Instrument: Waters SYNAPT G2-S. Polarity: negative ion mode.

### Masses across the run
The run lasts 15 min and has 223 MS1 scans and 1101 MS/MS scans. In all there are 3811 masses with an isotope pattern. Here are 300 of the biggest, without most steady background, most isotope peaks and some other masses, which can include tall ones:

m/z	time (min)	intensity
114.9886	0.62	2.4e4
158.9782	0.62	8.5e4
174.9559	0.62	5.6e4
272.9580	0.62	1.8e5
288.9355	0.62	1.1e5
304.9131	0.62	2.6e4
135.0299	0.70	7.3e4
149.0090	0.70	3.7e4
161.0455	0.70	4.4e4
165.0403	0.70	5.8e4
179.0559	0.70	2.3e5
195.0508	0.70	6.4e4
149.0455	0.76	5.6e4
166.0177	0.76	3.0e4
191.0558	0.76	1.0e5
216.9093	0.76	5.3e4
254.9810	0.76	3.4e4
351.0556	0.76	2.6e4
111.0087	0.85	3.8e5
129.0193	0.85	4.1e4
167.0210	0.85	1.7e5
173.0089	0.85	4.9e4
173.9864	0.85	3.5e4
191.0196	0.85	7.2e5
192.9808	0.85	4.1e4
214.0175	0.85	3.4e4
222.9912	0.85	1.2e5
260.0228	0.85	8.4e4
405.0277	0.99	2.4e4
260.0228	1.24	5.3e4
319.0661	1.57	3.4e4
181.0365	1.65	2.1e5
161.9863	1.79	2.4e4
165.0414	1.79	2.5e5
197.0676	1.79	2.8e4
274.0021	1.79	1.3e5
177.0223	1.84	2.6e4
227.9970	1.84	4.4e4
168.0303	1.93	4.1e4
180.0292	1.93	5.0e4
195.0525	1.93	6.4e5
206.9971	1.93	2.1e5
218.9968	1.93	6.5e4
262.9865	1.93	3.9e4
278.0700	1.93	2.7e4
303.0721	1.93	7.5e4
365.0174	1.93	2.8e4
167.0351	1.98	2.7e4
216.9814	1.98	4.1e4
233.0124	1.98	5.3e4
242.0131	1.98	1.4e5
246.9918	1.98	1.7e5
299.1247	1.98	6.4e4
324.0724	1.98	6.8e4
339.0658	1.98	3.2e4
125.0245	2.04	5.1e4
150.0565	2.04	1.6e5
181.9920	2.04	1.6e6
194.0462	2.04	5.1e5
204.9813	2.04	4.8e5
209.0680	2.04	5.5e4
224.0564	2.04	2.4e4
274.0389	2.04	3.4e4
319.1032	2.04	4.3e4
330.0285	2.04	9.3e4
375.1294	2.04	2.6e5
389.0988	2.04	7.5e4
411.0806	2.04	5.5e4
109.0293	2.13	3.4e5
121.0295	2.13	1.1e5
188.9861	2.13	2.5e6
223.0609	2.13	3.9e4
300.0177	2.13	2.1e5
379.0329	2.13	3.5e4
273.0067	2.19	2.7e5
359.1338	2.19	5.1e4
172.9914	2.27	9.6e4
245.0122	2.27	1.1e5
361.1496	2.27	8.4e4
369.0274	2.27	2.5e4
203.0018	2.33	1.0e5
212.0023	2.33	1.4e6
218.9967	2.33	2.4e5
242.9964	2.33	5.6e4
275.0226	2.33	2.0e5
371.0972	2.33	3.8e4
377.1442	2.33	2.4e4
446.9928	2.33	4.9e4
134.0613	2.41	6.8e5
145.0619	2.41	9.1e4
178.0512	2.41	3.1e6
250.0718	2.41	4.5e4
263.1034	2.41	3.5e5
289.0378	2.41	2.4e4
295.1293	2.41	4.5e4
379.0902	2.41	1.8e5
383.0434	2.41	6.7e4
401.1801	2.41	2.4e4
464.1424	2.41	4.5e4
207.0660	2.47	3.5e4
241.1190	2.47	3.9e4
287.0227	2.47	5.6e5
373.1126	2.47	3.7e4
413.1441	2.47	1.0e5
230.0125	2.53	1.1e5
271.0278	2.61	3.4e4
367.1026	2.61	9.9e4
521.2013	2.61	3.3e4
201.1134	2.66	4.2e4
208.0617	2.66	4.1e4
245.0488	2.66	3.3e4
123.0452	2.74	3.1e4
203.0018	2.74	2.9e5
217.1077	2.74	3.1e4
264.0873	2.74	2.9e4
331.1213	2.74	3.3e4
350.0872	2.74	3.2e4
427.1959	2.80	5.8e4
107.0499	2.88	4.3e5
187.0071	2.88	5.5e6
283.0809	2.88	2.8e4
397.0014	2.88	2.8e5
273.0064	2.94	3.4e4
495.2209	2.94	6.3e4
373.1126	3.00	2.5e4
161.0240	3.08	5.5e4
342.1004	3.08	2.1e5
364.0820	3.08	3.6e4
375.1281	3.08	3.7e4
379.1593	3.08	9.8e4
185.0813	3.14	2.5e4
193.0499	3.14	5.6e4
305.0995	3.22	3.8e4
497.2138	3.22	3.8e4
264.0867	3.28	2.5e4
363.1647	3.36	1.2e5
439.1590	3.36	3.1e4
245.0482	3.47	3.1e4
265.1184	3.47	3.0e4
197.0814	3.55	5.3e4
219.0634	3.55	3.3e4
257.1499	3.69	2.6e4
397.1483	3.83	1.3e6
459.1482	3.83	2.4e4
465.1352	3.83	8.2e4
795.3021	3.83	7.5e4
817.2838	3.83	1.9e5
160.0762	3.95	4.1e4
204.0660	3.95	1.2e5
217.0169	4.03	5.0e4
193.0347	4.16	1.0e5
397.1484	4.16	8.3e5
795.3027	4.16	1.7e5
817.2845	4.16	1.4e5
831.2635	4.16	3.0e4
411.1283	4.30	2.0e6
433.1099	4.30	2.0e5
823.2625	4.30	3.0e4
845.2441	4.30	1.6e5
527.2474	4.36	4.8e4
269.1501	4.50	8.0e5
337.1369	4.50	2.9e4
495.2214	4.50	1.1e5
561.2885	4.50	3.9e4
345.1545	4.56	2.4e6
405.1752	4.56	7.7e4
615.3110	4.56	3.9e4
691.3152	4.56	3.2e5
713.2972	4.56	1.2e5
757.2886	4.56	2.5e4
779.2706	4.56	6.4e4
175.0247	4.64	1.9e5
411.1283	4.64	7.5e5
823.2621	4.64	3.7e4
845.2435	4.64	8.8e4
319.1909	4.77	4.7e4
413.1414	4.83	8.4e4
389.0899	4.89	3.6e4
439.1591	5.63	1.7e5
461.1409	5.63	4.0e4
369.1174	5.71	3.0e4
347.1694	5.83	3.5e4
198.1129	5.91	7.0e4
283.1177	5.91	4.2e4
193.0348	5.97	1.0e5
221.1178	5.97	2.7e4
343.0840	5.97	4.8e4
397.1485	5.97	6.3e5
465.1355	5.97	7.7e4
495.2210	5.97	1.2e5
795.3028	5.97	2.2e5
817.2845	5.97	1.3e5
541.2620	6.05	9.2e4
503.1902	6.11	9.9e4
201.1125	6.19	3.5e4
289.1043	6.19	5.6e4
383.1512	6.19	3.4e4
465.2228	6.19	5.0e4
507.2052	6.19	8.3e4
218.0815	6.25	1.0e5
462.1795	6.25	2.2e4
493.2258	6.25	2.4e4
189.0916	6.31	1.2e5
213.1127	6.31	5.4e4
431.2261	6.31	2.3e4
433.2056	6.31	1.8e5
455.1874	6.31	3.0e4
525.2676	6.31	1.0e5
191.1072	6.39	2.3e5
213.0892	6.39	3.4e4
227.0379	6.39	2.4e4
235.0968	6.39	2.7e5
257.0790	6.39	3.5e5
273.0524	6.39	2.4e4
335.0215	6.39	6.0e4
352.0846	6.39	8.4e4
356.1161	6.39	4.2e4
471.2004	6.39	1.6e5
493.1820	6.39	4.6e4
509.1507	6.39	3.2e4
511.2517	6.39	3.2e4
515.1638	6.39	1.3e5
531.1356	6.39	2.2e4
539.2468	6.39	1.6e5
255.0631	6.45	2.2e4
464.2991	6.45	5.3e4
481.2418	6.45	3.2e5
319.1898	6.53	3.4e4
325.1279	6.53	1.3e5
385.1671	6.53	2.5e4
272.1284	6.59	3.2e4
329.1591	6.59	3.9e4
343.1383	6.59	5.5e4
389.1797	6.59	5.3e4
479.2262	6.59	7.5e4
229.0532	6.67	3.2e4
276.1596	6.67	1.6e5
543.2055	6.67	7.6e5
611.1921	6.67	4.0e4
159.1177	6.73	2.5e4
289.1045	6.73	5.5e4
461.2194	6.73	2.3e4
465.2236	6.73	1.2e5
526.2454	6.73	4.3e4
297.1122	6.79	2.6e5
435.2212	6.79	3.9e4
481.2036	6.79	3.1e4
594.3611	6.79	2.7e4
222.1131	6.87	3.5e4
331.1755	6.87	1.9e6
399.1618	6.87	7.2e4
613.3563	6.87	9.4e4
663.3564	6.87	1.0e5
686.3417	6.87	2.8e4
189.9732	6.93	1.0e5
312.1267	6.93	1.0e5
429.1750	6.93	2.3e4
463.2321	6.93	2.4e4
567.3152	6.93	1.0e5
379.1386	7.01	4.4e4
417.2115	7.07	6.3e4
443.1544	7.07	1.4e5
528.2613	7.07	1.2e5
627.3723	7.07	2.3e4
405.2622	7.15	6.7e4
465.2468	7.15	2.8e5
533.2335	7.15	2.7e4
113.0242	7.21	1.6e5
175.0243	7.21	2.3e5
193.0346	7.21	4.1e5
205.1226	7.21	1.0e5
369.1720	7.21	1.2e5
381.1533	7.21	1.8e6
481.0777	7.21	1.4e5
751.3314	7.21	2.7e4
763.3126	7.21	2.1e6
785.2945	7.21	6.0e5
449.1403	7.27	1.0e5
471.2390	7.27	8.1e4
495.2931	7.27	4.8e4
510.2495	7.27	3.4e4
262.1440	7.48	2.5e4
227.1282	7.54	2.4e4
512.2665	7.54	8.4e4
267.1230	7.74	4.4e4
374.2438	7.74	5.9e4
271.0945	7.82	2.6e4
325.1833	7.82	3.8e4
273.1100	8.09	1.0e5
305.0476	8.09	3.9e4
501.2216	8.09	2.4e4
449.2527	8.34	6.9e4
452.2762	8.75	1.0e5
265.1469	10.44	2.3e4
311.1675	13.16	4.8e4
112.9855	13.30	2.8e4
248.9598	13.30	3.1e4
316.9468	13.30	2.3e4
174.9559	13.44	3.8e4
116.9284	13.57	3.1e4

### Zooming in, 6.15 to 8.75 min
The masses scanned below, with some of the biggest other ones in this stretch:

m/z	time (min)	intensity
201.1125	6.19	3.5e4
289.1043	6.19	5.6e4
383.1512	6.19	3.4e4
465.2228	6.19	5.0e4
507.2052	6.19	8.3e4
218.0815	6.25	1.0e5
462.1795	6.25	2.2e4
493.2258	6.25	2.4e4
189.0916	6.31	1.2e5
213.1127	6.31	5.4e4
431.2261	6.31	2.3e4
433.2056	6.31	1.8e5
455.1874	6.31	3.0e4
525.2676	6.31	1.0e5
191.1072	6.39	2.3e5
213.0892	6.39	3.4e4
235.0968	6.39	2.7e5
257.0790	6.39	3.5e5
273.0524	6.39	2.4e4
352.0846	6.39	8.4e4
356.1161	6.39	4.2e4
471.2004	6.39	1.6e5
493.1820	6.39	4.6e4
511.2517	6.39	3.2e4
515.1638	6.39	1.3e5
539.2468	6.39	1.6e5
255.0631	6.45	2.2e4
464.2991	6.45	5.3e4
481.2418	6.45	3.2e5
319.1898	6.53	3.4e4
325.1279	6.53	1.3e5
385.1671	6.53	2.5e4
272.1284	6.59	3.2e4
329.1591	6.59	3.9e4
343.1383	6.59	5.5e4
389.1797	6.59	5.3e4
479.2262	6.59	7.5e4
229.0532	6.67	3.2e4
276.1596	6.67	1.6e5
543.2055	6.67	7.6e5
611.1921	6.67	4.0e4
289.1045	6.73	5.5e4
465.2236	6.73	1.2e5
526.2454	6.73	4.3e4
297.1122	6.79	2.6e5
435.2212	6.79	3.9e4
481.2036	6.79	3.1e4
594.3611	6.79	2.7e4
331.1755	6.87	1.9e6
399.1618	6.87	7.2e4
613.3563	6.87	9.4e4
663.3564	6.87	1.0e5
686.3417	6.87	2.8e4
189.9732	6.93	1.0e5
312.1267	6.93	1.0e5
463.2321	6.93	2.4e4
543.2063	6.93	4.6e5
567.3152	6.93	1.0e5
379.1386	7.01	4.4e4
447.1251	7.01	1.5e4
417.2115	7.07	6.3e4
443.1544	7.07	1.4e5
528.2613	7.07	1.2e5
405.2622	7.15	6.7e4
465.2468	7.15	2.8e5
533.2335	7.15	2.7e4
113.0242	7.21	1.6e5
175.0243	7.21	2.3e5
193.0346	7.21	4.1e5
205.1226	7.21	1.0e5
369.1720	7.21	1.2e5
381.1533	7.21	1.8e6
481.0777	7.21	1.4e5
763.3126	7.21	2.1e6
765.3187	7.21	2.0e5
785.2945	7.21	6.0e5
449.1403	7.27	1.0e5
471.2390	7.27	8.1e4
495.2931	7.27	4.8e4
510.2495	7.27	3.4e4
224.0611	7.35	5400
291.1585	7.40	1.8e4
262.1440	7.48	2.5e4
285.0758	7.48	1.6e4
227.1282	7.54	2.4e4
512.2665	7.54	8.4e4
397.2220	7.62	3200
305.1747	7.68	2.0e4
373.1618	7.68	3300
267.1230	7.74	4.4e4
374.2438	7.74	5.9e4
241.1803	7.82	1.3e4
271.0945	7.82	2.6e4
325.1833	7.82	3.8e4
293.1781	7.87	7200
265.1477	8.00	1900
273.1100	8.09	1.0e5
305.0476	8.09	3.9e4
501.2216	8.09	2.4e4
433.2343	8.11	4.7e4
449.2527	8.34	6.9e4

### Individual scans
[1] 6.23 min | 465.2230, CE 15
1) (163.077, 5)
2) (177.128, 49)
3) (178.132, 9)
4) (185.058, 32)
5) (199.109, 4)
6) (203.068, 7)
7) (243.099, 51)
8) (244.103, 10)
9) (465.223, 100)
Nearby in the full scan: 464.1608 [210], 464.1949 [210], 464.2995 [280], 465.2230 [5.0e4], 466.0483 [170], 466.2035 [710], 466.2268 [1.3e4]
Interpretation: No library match. Candidate ion formulas, none certain: C23H33N2O8- 0.39.

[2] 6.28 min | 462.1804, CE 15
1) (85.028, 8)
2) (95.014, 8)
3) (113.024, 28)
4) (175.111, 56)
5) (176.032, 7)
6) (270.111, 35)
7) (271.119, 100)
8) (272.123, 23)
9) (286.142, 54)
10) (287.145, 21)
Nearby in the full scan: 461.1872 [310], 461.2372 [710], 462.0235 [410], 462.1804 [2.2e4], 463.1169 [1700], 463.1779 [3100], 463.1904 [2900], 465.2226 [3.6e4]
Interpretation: Tentative composition C23H28NO9-. A better scan would help confirm this. (p = 0.73).
Candidates for C23H29NO9 [M-H]-, with the chance of each:
  CN1CCC23c4c5ccc(O)c4OC2C(OC2OC(C(=O)O)C(O)C(O)C2O)CCC3C1C5 13%
  something else 87%

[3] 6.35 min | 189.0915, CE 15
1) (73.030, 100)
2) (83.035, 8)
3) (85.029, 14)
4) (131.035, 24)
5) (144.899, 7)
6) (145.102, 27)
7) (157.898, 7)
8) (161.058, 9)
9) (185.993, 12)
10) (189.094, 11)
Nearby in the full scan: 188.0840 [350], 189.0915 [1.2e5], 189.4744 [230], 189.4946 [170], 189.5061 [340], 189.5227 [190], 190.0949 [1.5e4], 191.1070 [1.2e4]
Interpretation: Ion C12H13O2-, likely [M-H]- of C12H14O2; structure open. (p = 0.91).
Candidates for C12H14O2 [M-H]-, with the chance of each:
  Ligustilide, CCCC=C1OC(=O)C2=C1CCC=C2 35%
  Butylphthalide, CCCCC1OC(=O)c2ccccc21 6%
  something else 59%

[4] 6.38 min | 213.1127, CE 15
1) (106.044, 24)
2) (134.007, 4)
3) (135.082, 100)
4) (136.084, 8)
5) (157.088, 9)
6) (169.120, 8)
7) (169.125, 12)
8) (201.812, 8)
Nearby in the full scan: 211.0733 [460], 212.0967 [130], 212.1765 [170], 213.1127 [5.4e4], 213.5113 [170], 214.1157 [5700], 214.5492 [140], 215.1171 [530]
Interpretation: Ion formula C11H17O4-; adduct and structure open. (p = 0.97)

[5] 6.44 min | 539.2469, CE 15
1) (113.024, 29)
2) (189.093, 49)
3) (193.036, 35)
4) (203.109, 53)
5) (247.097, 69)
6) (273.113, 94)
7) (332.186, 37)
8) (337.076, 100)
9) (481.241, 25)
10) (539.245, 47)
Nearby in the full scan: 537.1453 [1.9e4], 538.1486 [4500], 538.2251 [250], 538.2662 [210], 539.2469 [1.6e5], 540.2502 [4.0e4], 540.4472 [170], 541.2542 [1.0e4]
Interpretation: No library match. No formula scored well.

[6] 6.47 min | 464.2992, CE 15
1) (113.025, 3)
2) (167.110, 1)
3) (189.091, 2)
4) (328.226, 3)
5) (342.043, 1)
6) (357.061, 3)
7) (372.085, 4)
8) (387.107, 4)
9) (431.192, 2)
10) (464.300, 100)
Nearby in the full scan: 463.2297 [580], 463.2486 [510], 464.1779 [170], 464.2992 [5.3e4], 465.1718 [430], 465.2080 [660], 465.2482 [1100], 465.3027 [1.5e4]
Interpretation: Tentative composition C26H42NO6-. A better scan would help confirm this.

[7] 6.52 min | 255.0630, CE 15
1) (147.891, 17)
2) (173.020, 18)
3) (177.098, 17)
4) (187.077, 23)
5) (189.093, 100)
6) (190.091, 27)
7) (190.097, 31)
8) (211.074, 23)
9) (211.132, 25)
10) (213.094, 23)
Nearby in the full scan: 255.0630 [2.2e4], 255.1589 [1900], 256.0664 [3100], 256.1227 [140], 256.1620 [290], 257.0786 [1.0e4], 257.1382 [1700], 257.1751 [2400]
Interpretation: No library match. No formula scored well. Neutral losses: CO2 to 211.074.

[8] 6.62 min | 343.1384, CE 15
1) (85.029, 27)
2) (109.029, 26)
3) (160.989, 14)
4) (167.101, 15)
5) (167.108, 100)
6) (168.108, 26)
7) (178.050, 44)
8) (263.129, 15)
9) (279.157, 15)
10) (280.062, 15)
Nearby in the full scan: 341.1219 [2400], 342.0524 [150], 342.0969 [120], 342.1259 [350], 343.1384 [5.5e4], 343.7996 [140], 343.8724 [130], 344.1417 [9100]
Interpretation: Ion formula C16H23O8-; adduct and structure open. A better scan would help confirm this.

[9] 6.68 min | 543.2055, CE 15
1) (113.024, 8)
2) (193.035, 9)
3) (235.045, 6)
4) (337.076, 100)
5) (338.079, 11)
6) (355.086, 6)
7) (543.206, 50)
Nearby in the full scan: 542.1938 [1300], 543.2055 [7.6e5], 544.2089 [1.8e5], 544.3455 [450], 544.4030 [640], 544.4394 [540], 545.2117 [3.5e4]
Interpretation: Ion C25H35O13-, likely [M-H]- of C25H36O13; structure open. (p = 0.98)

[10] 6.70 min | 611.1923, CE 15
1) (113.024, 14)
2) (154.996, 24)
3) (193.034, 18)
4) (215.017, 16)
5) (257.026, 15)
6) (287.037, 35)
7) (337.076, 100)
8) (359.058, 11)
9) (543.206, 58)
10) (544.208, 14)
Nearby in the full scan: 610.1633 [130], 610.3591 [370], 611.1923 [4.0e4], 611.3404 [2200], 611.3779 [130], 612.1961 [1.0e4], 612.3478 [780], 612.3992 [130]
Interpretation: Appears at about the same time as scan 9, and the two masses fit one molecule, C25H36O13, as [M-H]- there and [M-H+HCOONa]- here. From this scan alone: Tentative composition C23H35N2O17-. (p = 0.57)

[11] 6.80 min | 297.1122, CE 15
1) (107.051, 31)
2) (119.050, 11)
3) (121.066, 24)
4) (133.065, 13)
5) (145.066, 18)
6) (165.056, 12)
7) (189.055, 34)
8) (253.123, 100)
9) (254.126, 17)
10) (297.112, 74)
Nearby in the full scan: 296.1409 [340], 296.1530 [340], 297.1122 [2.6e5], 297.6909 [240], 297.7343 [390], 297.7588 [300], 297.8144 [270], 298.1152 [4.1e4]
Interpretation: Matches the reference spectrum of Enterolactone. Formula C18H18O4, ion [M-H]-, structure O=C1OCC(Cc2cccc(O)c2)C1Cc1cccc(O)c1.

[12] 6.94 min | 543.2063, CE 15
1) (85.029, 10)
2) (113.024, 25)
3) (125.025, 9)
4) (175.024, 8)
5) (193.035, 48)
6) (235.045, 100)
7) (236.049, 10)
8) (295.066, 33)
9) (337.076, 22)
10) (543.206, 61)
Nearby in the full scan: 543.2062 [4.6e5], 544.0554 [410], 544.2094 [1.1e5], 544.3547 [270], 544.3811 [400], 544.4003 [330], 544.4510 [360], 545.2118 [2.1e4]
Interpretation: Ion C25H35O13-, likely [M-H]- of C25H36O13; structure open. (p = 0.95)

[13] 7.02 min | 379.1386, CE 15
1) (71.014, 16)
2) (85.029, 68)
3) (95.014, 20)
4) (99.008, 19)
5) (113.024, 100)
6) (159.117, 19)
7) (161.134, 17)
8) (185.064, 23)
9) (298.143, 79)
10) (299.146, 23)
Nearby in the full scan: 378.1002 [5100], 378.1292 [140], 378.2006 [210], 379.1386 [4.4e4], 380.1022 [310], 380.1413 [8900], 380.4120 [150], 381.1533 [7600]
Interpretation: Tentative composition C19H23O8-. (p = 0.83)

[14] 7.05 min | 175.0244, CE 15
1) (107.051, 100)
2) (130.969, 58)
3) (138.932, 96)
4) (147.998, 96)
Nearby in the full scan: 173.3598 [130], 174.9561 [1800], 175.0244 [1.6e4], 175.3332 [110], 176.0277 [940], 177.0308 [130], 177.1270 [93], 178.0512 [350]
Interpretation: Tentative composition C6H7O6-. Much of the strong signal is not assigned to this ion.

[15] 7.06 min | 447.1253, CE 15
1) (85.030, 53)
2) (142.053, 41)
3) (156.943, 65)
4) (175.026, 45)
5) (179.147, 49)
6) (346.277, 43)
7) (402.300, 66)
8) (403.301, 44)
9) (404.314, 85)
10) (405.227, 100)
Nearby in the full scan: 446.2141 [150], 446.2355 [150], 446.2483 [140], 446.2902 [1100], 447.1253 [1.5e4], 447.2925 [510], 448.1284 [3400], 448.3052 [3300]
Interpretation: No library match. No formula scored well.

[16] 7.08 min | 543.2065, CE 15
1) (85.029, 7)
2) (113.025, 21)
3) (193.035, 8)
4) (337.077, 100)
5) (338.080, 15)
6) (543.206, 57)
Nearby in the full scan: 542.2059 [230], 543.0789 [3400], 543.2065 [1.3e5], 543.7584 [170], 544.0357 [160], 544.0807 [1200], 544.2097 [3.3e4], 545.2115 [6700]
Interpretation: Ion C25H35O13-, likely [M-H]- of C25H36O13; structure open. (p = 0.98)

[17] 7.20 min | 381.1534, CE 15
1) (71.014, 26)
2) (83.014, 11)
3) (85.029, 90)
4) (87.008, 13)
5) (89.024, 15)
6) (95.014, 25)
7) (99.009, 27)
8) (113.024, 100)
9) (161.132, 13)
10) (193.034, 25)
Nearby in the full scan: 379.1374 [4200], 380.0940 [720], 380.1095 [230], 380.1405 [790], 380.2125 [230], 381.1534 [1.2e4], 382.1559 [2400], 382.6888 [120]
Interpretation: Ion C19H25O8-, likely [M-H]- of C19H26O8; structure open. (p = 0.97). Likely class: Organooxygen compounds.
Candidates for C19H26O8 [M-H]-, with the chance of each:
  CC(C)Cc1ccc(C(C)C(=O)OC2OC(C(=O)O)C(O)C(O)C2O)cc1 50%
  something else 50%

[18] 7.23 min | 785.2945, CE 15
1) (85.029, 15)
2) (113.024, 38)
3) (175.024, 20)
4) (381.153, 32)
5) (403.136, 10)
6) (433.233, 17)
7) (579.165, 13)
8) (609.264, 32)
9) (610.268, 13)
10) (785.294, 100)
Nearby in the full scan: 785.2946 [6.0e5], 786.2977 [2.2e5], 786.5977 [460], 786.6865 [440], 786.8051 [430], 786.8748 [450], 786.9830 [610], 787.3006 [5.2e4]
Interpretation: Elutes with scan 17, and the two masses fit one molecule, C19H26O8, as [M-H]- there and [2M+Na-2H]- here. From this scan alone: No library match. No formula scored well. Neutral losses: C6H8O6 to 609.264.

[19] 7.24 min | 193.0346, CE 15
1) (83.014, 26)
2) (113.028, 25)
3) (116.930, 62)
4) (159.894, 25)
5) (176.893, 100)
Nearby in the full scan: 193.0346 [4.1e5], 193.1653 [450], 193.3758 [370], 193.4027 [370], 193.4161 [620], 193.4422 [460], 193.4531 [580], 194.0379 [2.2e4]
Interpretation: Appears at about the same time as scan 17, whose fragments include this mass, so it may be a piece formed before the scan. From this scan alone: Tentative composition C6H9O7-. Much of the strong signal is not assigned to this ion.

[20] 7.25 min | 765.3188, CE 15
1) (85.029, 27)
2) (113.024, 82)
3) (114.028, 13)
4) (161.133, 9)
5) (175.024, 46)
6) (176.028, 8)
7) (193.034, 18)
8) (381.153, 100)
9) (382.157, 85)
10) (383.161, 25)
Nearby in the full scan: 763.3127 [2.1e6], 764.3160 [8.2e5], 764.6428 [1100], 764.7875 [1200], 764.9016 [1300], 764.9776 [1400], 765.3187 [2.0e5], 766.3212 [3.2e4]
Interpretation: The ion at 382.157 would be the monomer if this is a proton-bound dimer. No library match. No formula scored well.

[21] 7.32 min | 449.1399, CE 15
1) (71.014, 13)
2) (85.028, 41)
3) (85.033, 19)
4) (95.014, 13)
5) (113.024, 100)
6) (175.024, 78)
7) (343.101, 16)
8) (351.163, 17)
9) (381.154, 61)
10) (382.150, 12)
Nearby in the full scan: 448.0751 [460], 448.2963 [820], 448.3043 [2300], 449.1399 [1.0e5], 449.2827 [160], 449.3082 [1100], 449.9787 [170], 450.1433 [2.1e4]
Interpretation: Appears at about the same time as scan 17, and the two masses fit one molecule, C19H26O8, as [M-H]- there and [M-H+HCOONa]- here. The ion is then C20H26NaO10-.

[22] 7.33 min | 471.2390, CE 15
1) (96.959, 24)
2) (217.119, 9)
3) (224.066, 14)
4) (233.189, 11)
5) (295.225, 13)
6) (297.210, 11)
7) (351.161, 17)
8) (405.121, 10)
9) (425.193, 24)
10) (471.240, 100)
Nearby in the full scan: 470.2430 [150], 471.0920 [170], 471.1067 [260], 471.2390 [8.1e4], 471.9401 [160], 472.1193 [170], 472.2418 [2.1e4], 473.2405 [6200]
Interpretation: Ion formula C24H39O7S-; adduct and structure open. A better scan would help confirm this.

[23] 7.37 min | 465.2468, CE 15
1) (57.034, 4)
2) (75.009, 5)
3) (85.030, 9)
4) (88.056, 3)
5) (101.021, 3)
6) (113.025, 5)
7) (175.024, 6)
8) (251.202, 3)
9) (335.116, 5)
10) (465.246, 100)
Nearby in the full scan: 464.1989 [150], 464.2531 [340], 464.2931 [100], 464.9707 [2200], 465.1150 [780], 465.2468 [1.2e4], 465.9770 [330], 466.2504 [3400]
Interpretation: [M-H]- of C25H38O8; a weak lead is Androsterone glucuronide, CC12CCC3C(CCC4CC(OC5OC(C(=O)O)C(O)C(O)C5O)CCC43C)C1CCC2=O or something close to it.

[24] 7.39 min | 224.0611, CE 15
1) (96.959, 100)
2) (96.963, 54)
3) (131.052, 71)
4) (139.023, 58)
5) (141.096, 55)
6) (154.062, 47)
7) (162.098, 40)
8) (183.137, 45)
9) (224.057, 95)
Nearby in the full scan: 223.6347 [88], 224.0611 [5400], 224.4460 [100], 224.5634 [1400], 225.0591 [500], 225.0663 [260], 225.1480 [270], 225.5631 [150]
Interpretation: Likely multiply charged ion. Another ion of the same compound would help confirm this. (p = 0.90)

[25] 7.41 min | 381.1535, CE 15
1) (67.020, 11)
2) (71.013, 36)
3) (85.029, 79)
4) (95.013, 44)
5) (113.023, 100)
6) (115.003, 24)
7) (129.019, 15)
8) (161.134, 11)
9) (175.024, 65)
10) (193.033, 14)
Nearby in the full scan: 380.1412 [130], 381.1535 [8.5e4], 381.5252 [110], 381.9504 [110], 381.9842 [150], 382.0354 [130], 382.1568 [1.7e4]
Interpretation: Tentative composition C19H25O8-. (p = 0.69).
Candidates for C19H26O8 [M-H]-, with the chance of each:
  CC(C)Cc1ccc(C(C)C(=O)OC2OC(C(=O)O)C(O)C(O)C2O)cc1 19%
  something else 81%

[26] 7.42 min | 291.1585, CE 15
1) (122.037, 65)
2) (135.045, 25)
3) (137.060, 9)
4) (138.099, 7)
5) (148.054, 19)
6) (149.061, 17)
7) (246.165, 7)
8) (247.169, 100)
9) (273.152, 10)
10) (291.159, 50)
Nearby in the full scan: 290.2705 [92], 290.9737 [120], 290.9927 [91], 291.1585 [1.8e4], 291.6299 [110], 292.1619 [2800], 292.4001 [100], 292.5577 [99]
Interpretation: Ion C17H23O4-, likely [M-H]- of C17H24O4; structure open. (p = 0.95).
Candidates for C17H24O4 [M-H]-, with the chance of each:
  Cc1cc(O)cc2c1OC(C)(CCCC(C)C(=O)O)CC2 49%
  CCC(CC1(C)CCc2cc(O)c(C)c(C)c2O1)C(=O)O 4%
  something else 47%

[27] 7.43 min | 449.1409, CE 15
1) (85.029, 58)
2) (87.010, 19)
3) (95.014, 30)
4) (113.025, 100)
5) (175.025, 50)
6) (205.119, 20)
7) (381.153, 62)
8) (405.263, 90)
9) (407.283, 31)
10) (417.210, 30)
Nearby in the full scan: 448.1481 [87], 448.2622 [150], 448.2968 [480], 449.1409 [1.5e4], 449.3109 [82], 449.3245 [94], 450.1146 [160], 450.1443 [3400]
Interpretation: This mass peaks at the same time as that of scan 17, and the two masses fit one molecule, C19H26O8, as [M-H]- there and [M-H+HCOONa]- here. The ion is then C20H26NaO10-.

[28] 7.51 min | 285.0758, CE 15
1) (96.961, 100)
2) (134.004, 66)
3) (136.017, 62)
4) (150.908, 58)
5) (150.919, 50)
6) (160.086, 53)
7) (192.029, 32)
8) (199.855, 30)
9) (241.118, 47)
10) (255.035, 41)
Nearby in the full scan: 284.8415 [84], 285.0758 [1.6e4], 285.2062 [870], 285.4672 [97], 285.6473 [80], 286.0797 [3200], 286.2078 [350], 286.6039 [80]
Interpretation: Ion formula C16H13O5-; adduct and structure open. A better scan would help confirm this. Much of the strong signal is not assigned to this ion.

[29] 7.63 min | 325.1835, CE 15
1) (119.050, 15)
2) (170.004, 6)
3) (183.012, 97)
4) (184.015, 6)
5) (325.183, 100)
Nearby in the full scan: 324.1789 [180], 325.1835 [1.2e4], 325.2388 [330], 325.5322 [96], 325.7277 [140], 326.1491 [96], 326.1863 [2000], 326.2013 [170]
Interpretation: Ion C18H29O3S-, likely [M-H]- of C18H30O3S; structure open. (p = 0.98). Likely class: Benzene and substituted derivatives.
Candidates for C18H30O3S [M-H]-, with the chance of each:
  4-dodecan-6-ylbenzenesulfonic acid, CCCCCCC(CCCCC)c1ccc(S(=O)(=O)O)cc1 24%
  4-dodecan-3-ylbenzenesulfonic acid, CCCCCCCCCC(CC)c1ccc(S(=O)(=O)O)cc1 13%
  4-dodecan-5-ylbenzenesulfonic acid, CCCCCCCC(CCCC)c1ccc(S(=O)(=O)O)cc1 11%
  Dodecylbenzenesulfonic acid, CCCCCCCCCCCCc1ccc(S(=O)(=O)O)cc1 5%
  4-dodecan-4-ylbenzenesulfonic acid, CCCCCCCCC(CCC)c1ccc(S(=O)(=O)O)cc1 4%
  something else 43%

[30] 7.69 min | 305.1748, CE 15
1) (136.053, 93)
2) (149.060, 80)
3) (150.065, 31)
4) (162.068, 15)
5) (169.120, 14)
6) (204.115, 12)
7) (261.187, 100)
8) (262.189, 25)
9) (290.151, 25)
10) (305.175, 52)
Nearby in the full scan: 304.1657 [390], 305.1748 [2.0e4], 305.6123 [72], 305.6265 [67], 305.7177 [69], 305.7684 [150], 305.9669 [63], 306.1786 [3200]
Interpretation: Ion C18H25O4-, likely [M-H]- of C18H26O4; structure open. (p = 0.71).
Candidates for C18H26O4 [M-H]-, with the chance of each:
  5'-Carboxy-gamma-chromanol, Cc1c(O)cc2c(c1C)OC(C)(CCCC(C)C(=O)O)CC2 38%
  something else 62%

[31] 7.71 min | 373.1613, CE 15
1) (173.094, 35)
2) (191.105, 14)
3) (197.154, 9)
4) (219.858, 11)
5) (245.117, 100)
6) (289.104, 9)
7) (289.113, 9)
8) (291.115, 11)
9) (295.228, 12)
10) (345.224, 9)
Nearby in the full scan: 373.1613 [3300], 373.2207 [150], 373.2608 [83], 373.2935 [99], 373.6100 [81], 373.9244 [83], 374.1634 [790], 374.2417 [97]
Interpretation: Appears at about the same time as scan 30, and the two masses fit one molecule, C18H26O4, as [M-H]- there and [M-H+HCOONa]- here. That would make the ion C19H26NaO6-.

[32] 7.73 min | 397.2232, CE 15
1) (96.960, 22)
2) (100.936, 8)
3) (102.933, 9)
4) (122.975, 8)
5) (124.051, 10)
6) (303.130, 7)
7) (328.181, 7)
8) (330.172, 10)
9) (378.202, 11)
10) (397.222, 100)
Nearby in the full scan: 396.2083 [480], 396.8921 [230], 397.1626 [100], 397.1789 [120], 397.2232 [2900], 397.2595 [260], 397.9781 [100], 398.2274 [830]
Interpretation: Tentative composition C21H33O7-. A better scan would help confirm this.

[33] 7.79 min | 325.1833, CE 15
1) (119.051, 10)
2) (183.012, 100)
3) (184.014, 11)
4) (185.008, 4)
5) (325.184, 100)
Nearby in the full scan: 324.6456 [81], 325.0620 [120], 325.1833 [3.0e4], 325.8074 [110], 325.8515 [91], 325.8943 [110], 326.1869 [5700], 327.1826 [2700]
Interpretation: Ion C18H29O3S-, likely [M-H]- of C18H30O3S; structure open. (p = 1.00).
Candidates for C18H30O3S [M-H]-, with the chance of each:
  4-dodecan-6-ylbenzenesulfonic acid, CCCCCCC(CCCCC)c1ccc(S(=O)(=O)O)cc1 24%
  4-dodecan-3-ylbenzenesulfonic acid, CCCCCCCCCC(CC)c1ccc(S(=O)(=O)O)cc1 13%
  4-dodecan-5-ylbenzenesulfonic acid, CCCCCCCC(CCCC)c1ccc(S(=O)(=O)O)cc1 11%
  Dodecylbenzenesulfonic acid, CCCCCCCCCCCCc1ccc(S(=O)(=O)O)cc1 5%
  4-dodecan-4-ylbenzenesulfonic acid, CCCCCCCCC(CCC)c1ccc(S(=O)(=O)O)cc1 4%
  something else 43%

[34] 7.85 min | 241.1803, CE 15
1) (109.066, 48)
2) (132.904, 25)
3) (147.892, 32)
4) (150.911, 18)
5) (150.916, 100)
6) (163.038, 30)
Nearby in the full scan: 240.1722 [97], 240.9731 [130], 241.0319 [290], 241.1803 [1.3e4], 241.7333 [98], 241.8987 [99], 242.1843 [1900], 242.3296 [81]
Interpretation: Tentative composition C14H25O3-. Possibly formed in the source. Much of the strong signal is not assigned to this ion.

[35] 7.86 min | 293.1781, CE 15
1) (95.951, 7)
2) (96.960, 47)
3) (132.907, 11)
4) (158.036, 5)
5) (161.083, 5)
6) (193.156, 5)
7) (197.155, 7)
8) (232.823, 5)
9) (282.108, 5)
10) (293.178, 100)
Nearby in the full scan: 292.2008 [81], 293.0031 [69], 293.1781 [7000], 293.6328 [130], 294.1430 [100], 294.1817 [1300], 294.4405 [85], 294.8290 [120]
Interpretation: Tentative composition C14H29O4S-. (p = 0.59). Likely class: Organic sulfuric acids and derivatives.
Candidates for C14H30O4S [M-H]-, with the chance of each:
  Myristyl sulfate, CCCCCCCCCCCCCCOS(=O)(=O)O 29%
  sodium-tetradecyl-sulfate, CCCCC(CC)CCC(CC(C)C)OS(=O)(=O)O 5%
  something else 66%

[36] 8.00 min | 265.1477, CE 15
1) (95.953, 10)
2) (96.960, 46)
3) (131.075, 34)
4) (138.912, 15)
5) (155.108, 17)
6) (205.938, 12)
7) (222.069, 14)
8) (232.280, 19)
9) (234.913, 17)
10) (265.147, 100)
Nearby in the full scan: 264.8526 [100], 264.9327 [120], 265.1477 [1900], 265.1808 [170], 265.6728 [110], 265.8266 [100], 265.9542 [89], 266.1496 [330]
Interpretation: [M-H]- of C12H26O4S; a weak lead is Dodecyl sulfate, CCCCCCCCCCCCOS(=O)(=O)O or something close to it.

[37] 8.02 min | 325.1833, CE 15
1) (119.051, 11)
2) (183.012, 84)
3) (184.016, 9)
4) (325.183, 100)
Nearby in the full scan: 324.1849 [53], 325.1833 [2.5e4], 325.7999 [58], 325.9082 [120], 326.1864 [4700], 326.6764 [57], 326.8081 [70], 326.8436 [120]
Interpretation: Ion C18H29O3S-, likely [M-H]- of C18H30O3S; structure open. (p = 1.00).
Candidates for C18H30O3S [M-H]-, with the chance of each:
  4-dodecan-6-ylbenzenesulfonic acid, CCCCCCC(CCCCC)c1ccc(S(=O)(=O)O)cc1 24%
  4-dodecan-3-ylbenzenesulfonic acid, CCCCCCCCCC(CC)c1ccc(S(=O)(=O)O)cc1 13%
  4-dodecan-5-ylbenzenesulfonic acid, CCCCCCCC(CCCC)c1ccc(S(=O)(=O)O)cc1 11%
  Dodecylbenzenesulfonic acid, CCCCCCCCCCCCc1ccc(S(=O)(=O)O)cc1 5%
  4-dodecan-4-ylbenzenesulfonic acid, CCCCCCCCC(CCC)c1ccc(S(=O)(=O)O)cc1 4%
  something else 43%

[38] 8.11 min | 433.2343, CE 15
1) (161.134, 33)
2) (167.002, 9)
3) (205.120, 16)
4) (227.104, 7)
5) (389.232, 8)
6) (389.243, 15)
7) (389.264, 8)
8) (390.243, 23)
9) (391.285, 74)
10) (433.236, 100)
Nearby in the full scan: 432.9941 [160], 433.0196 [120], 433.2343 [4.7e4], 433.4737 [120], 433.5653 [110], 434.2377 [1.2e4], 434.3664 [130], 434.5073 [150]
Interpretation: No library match. No formula scored well. Neutral losses: CO2 to 389.243.

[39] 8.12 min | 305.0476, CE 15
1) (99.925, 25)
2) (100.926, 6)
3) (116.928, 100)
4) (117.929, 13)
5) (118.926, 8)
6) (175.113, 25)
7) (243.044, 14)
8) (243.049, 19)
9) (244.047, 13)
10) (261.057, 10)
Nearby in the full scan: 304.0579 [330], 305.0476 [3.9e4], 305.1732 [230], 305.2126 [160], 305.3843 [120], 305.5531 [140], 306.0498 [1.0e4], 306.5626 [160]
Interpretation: Likely inorganic or metal-containing ion. (p = 0.80)

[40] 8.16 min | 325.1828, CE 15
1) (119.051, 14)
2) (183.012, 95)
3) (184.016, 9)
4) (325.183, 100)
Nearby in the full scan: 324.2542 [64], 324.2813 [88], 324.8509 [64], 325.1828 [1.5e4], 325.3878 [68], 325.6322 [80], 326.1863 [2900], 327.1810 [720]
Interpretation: [M-H]- of C18H30O3S; a weak lead is 4-dodecan-6-ylbenzenesulfonic acid, CCCCCCC(CCCCC)c1ccc(S(=O)(=O)O)cc1 or something close to it. (p = 0.51) Likely class: Benzene and substituted derivatives. A better scan would help confirm this.

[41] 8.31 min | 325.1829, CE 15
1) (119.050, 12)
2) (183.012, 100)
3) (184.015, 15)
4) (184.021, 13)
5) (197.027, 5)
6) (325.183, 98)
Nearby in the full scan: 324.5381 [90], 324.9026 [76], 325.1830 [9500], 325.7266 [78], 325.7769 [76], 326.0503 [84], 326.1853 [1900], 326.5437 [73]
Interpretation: Ion C18H29O3S-, likely [M-H]- of C18H30O3S; structure open. (p = 0.98).
Candidates for C18H30O3S [M-H]-, with the chance of each:
  4-dodecan-6-ylbenzenesulfonic acid, CCCCCCC(CCCCC)c1ccc(S(=O)(=O)O)cc1 24%
  4-dodecan-3-ylbenzenesulfonic acid, CCCCCCCCCC(CC)c1ccc(S(=O)(=O)O)cc1 13%
  4-dodecan-5-ylbenzenesulfonic acid, CCCCCCCC(CCCC)c1ccc(S(=O)(=O)O)cc1 11%
  Dodecylbenzenesulfonic acid, CCCCCCCCCCCCc1ccc(S(=O)(=O)O)cc1 5%
  4-dodecan-4-ylbenzenesulfonic acid, CCCCCCCCC(CCC)c1ccc(S(=O)(=O)O)cc1 4%
  something else 43%

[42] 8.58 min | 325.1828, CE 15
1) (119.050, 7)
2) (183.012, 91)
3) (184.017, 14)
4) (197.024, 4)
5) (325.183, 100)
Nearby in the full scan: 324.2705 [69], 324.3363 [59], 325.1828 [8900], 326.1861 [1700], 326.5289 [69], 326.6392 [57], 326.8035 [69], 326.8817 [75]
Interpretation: Ion C18H29O3S-, likely [M-H]- of C18H30O3S; structure open. A better scan would help confirm this. (p = 0.93).
Candidates for C18H30O3S [M-H]-, with the chance of each:
  4-dodecan-2-ylbenzenesulfonic acid, CCCCCCCCCCC(C)c1ccc(S(=O)(=O)O)cc1 16%
  4-dodecan-3-ylbenzenesulfonic acid, CCCCCCCCCC(CC)c1ccc(S(=O)(=O)O)cc1 11%
  4-dodecan-4-ylbenzenesulfonic acid, CCCCCCCCC(CCC)c1ccc(S(=O)(=O)O)cc1 5%
  4-dodecan-5-ylbenzenesulfonic acid, CCCCCCCC(CCCC)c1ccc(S(=O)(=O)O)cc1 3%
  something else 65%

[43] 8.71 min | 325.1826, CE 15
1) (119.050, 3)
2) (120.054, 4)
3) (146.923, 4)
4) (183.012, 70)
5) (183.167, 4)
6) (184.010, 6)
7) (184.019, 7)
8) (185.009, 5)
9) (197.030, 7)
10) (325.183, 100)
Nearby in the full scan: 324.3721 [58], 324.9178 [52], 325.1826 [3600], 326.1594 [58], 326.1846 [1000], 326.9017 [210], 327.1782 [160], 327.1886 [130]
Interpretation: Ion C18H29O3S-, likely [M-H]- of C18H30O3S; structure open. A better scan would help confirm this. (p = 0.92).
Candidates for C18H30O3S [M-H]-, with the chance of each:
  Dodecylbenzenesulfonic acid, CCCCCCCCCCCCc1ccc(S(=O)(=O)O)cc1 21%
  4-dodecan-3-ylbenzenesulfonic acid, CCCCCCCCCC(CC)c1ccc(S(=O)(=O)O)cc1 6%
  something else 73%

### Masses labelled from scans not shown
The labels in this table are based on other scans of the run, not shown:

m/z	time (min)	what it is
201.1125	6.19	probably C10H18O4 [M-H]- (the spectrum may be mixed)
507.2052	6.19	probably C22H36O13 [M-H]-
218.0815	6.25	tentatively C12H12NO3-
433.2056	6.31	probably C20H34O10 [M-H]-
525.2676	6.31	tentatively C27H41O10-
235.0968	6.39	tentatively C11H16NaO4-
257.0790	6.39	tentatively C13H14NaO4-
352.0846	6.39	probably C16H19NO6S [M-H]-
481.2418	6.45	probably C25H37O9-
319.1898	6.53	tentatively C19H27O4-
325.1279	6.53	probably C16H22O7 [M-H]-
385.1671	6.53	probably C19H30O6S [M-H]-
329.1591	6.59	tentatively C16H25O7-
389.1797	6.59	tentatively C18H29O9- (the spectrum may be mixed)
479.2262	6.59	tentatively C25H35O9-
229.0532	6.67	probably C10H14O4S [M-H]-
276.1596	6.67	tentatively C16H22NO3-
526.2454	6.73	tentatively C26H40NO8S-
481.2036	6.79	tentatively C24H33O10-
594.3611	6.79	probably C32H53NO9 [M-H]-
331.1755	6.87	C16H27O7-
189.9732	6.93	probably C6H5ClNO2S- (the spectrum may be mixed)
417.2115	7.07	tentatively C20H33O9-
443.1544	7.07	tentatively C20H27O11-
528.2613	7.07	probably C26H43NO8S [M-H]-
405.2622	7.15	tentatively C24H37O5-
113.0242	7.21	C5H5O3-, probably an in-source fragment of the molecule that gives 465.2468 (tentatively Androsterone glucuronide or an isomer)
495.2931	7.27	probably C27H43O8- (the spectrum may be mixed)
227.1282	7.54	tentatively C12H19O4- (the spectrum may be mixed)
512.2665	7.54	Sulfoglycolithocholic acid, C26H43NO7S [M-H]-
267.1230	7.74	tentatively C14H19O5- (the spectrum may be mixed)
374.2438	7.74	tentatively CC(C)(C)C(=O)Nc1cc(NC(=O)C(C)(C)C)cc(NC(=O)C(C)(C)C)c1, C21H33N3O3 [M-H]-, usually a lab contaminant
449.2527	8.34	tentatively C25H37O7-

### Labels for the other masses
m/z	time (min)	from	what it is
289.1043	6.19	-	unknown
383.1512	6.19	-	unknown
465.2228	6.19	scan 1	unknown
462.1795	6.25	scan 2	tentatively C23H28NO9-
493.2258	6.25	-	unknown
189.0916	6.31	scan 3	probably C12H14O2 [M-H]-
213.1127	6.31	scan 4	C11H17O4-
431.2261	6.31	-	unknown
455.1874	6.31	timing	probably [M+Na-2H]- of the molecule that gives 433.2056 (C20H34O10)
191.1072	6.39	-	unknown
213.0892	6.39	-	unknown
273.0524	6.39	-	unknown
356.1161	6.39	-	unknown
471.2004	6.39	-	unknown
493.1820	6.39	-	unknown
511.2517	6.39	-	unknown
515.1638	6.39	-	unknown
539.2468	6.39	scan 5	unknown
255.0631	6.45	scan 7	unknown
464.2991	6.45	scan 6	tentatively C26H42NO6-
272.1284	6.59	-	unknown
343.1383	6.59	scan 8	probably C16H23O8-
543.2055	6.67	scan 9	probably C25H36O13 [M-H]-
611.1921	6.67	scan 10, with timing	tentatively C23H35N2O17-, though it may just be [M-H+HCOONa]- of the molecule that gives 543.2055 (C25H36O13)
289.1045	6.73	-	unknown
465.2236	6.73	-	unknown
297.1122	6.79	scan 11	putatively Enterolactone, C18H18O4 [M-H]-
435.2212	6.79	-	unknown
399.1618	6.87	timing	probably [M-H+HCOONa]- of the molecule that gives 331.1755 (C16H28O7)
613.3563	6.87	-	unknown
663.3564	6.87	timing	probably [2M-H]- of the molecule that gives 331.1755 (C16H28O7)
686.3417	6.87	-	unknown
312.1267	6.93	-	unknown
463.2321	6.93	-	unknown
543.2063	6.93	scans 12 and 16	probably C25H36O13 [M-H]-
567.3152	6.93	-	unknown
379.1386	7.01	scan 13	tentatively C19H23O8-
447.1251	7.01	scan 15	unknown
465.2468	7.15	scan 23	tentatively Androsterone glucuronide or an isomer, C25H38O8 [M-H]-
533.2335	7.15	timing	probably [M-H+HCOONa]- of the molecule that gives 465.2468 (tentatively Androsterone glucuronide or an isomer)
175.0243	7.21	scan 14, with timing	C6H7O6-, probably an in-source fragment of the molecule that gives 465.2468 (tentatively Androsterone glucuronide or an isomer)
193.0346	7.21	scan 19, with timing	C6H9O7-, probably an in-source fragment of the molecule that gives 381.1533 (C19H26O8)
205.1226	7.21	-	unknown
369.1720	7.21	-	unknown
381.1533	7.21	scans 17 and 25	probably C19H26O8 [M-H]-
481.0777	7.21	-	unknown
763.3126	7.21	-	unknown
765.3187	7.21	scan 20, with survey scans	probably an isotope peak of 763.3126
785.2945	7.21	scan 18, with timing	probably [2M+Na-2H]- of the molecule that gives 381.1533 (C19H26O8)
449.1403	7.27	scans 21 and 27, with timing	probably [M-H+HCOONa]- of the molecule that gives 381.1533 (C19H26O8)
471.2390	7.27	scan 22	probably C24H39O7S-
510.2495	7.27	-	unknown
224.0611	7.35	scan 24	probably a multiply charged ion
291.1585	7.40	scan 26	probably C17H24O4 [M-H]-
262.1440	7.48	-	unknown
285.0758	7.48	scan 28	probably C16H13O5- (the spectrum may be mixed)
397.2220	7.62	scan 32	tentatively C21H33O7-
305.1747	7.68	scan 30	probably C18H26O4 [M-H]-
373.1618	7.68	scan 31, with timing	probably [M-H+HCOONa]- of the molecule that gives 305.1747 (C18H26O4)
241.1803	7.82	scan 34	tentatively C14H25O3- (the spectrum may be mixed)
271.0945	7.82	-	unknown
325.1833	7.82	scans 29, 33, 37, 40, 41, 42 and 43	tentatively 4-dodecan-6-ylbenzenesulfonic acid or an isomer, C18H30O3S [M-H]-, usually a lab contaminant
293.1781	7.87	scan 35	tentatively C14H29O4S-
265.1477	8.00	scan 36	tentatively Dodecyl sulfate or an isomer, C12H26O4S [M-H]-, usually a lab contaminant
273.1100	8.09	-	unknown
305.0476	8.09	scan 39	probably an inorganic or metal-containing ion
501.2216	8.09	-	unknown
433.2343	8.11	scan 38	unknown

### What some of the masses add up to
- At 6.31 min, 2 masses probably come from one molecule, C20H34O10: 433.2056 [M-H]- and 455.1874 [M+Na-2H]-.
- At 6.87 min, 3 masses probably come from one molecule, C16H28O7: 331.1755 [M-H]-, 399.1618 [M-H+HCOONa]- and 663.3564 [2M-H]-.
- At 7.15 min, 4 masses probably come from one molecule, tentatively Androsterone glucuronide or an isomer (C25H38O8): 465.2468 [M-H]-, 533.2335 [M-H+HCOONa]-, 113.0242 fragment and 175.0243 fragment.
- At 7.21 min, 4 masses probably come from one molecule, C19H26O8: 381.1533 [M-H]-, 449.1403 [M-H+HCOONa]-, 785.2945 [2M+Na-2H]- and 193.0346 fragment.
- At 7.68 min, 2 masses probably come from one molecule, C18H26O4: 305.1747 [M-H]- and 373.1618 [M-H+HCOONa]-.